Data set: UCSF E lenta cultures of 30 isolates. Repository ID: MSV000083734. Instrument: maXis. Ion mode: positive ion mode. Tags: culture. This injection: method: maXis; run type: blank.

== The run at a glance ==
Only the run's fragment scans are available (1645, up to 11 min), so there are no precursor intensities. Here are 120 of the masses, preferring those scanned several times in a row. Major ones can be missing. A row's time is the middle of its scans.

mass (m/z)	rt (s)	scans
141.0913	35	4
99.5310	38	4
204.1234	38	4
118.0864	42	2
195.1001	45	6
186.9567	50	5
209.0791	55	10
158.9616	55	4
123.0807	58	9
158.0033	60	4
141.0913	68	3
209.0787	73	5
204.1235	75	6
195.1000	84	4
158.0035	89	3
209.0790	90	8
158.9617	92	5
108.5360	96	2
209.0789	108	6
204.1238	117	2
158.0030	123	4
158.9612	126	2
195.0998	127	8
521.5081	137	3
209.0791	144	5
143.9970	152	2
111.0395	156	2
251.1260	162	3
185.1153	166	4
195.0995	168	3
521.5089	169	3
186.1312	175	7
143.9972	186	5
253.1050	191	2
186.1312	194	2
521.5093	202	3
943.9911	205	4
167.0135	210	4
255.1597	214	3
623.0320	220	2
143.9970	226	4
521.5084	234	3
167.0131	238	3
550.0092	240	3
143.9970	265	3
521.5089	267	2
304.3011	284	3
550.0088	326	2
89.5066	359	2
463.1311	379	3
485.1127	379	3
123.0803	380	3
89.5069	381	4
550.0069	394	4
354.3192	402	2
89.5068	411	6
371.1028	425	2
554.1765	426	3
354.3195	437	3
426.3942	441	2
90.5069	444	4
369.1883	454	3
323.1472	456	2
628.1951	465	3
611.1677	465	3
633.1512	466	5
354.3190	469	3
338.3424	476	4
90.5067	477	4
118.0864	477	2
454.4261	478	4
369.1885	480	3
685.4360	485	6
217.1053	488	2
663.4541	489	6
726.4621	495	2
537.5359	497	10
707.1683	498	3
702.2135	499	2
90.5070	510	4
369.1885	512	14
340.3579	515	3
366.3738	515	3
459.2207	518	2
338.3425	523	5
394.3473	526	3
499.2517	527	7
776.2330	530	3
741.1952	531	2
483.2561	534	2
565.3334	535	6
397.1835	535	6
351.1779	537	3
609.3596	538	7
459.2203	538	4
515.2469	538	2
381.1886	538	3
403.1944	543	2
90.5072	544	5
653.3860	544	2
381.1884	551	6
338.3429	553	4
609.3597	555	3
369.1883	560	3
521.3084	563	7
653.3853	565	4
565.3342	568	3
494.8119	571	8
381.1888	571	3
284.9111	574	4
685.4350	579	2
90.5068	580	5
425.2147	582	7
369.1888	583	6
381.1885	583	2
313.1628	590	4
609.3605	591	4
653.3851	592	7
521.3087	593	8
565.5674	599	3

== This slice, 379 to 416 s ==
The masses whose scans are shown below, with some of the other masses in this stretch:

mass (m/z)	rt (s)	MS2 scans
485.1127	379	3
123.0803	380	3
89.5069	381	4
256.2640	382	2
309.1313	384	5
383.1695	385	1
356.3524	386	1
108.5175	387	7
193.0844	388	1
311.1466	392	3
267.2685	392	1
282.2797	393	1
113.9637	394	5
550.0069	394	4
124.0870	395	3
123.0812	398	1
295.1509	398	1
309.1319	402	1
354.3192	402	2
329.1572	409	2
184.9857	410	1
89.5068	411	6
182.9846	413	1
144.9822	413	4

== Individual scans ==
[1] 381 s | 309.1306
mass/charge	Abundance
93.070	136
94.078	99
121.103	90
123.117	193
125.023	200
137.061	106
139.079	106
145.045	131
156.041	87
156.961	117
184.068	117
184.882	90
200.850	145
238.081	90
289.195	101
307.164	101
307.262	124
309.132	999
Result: Small ions: 123.117 C9H15+, 93.070 C7H9+. Formula: undetermined. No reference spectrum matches.

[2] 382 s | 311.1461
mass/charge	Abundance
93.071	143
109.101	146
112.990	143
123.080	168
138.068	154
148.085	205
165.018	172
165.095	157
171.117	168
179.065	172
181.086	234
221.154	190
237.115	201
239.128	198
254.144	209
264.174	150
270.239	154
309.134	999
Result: Best ion formula, uncertain: C14H24NaO6+. This spectrum alone may not be enough to confirm it.

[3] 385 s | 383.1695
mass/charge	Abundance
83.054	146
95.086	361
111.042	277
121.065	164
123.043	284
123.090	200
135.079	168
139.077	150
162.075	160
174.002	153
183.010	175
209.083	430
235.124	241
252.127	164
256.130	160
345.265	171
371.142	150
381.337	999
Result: Small ions: 95.086 C7H11+. Formula: undetermined. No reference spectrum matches.

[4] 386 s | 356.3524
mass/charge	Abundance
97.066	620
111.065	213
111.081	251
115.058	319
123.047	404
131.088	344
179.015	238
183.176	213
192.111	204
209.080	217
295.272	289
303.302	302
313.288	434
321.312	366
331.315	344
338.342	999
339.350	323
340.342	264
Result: Ion formula C22H46NO2+; adduct and structure open. Some main peaks are unassigned, so the spectrum may be mixed.

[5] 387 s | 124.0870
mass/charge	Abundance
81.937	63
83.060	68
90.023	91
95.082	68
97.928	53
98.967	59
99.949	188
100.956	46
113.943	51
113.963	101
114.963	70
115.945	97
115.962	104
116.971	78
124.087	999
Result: Best ion formula, uncertain: C6H10N3+. A better scan would help confirm this.

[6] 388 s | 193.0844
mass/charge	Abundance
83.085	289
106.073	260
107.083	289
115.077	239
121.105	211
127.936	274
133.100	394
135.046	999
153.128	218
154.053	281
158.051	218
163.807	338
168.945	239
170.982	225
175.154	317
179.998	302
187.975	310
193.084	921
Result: Losses from the precursor: C3H2O3 to 107.083. Formula: undetermined. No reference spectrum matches.

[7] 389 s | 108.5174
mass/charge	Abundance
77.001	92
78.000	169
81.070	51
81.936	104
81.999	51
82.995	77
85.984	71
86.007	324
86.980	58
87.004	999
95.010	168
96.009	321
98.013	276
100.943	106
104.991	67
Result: Formula: undetermined. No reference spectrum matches.

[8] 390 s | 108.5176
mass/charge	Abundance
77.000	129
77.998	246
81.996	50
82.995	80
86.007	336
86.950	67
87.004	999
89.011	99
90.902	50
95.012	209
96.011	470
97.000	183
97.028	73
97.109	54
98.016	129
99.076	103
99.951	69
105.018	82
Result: Formula: undetermined. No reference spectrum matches.

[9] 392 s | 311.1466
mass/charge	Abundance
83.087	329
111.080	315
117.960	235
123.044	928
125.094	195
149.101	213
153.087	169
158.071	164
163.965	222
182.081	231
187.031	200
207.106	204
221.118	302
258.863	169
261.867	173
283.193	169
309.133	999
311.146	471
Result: Small ions: 158.071 C9H8N3+. Formula: undetermined. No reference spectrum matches.

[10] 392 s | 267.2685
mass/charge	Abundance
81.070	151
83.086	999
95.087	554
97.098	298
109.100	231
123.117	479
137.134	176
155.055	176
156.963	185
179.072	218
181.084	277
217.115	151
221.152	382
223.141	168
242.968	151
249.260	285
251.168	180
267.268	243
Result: Ion formula C18H35O+; adduct and structure open.

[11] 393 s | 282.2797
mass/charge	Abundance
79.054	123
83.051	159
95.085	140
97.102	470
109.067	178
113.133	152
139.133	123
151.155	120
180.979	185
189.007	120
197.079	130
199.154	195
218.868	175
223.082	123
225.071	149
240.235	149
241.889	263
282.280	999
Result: Best ion formula, uncertain: C18H36NO+. Some main peaks are unassigned, so the spectrum may be mixed.

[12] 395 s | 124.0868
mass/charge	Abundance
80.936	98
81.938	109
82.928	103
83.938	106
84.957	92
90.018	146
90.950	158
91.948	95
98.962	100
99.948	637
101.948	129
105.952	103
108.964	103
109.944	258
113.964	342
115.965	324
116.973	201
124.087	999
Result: Best ion formula, uncertain: C6H10N3+. A better scan would help confirm this. Some main peaks are unassigned, so the spectrum may be mixed.

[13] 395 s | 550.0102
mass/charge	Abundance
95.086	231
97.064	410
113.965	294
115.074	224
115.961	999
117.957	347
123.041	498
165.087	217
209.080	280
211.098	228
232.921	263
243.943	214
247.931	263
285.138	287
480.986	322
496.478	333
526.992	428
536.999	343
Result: Small ions: 95.086 C7H11+. Formula: undetermined. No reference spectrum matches.

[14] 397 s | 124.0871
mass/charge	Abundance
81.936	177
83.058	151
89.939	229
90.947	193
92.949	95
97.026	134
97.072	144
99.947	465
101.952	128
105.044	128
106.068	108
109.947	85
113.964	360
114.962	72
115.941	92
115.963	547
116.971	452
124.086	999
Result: Best ion formula, uncertain: C6H10N3+. A better scan would help confirm this.

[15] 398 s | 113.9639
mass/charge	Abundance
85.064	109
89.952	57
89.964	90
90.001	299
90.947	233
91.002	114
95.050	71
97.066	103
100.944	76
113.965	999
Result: Formula: undetermined. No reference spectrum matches.

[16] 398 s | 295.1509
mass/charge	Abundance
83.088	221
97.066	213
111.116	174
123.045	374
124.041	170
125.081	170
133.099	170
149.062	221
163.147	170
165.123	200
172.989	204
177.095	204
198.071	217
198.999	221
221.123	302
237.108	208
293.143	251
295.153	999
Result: Best ion formula, uncertain: C12H19N6O3+. This spectrum alone may not be enough to confirm it. Some main peaks are unassigned, so the spectrum may be mixed.

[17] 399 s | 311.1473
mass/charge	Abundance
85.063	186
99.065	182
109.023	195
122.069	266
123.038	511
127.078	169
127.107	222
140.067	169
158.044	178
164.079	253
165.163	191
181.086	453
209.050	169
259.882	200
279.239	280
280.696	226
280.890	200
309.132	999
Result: Small ions: 165.163 C12H21+. Formula: undetermined. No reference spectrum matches.

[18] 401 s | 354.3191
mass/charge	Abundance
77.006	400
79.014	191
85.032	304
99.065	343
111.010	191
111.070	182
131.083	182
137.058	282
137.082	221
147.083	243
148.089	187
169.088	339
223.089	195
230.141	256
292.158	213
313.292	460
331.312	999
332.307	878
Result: Formula: undetermined. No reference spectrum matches.

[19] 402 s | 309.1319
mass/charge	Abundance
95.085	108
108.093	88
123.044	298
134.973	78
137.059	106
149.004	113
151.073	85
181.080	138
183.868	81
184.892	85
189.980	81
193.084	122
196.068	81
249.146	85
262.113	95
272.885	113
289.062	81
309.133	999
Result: Formula: undetermined. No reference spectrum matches.

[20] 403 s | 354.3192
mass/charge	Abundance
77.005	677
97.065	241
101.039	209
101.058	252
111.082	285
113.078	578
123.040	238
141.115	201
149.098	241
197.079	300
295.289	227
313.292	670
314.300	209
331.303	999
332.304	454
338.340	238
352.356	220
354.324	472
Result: Small ions: 111.082 C7H11O+, 101.039 C8H5+. Formula: undetermined. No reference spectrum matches.

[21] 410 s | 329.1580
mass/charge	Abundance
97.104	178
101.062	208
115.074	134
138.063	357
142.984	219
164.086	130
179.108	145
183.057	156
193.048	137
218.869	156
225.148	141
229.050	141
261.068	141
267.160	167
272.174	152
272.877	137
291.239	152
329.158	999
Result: Formula: undetermined. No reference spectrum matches.

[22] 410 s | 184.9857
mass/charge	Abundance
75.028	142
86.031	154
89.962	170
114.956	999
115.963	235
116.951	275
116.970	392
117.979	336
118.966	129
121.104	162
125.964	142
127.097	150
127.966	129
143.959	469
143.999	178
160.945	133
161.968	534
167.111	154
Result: Reads as inorganic or metal-containing ion.

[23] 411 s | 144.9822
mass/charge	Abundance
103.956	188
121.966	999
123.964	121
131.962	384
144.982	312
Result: Reads as inorganic or metal-containing ion.

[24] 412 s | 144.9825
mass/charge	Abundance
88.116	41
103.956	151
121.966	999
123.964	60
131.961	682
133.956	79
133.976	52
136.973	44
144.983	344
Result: Reads as inorganic or metal-containing ion.

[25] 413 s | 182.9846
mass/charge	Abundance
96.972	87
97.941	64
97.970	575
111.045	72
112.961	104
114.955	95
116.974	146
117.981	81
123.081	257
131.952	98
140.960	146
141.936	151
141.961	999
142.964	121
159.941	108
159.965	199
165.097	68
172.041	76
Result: Reads as inorganic or metal-containing ion.

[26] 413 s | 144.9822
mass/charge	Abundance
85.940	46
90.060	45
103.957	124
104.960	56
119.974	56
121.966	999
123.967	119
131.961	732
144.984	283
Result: Reads as inorganic or metal-containing ion.

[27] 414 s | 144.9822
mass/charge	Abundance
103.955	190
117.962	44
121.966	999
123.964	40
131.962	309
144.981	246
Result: Reads as inorganic or metal-containing ion.

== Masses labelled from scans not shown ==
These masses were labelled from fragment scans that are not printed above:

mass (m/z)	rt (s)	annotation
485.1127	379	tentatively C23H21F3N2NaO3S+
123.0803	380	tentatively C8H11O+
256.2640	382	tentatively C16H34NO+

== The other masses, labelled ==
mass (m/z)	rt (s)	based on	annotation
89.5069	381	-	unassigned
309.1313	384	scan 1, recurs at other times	unassigned (perhaps background, or a peak's tail)
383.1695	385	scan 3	unassigned
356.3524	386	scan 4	probably C22H46NO2+ (the spectrum may be mixed)
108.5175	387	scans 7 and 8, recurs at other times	unassigned (perhaps background, or a peak's tail)
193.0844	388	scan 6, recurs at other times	unassigned (perhaps background, or a peak's tail)
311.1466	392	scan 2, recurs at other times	tentatively C14H24NaO6+ (perhaps background, or a peak's tail)
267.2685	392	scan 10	probably C18H35O+
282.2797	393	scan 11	tentatively C18H36NO+ (the spectrum may be mixed)
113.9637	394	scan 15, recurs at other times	unassigned (perhaps background, or a peak's tail)
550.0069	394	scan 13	unassigned
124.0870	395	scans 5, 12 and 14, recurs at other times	tentatively C6H10N3+ (perhaps background, or a peak's tail)
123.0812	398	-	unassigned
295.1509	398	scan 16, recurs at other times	tentatively C12H19N6O3+ (the spectrum may be mixed) (perhaps background, or a peak's tail)
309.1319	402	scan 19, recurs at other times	unassigned (perhaps background, or a peak's tail)
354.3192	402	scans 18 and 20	unassigned
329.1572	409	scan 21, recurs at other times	unassigned (perhaps background, or a peak's tail)
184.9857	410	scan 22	probably an inorganic or metal-containing ion
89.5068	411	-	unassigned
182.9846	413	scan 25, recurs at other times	probably an inorganic or metal-containing ion (perhaps background, or a peak's tail)
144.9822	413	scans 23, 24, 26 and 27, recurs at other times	probably an inorganic or metal-containing ion (perhaps background, or a peak's tail)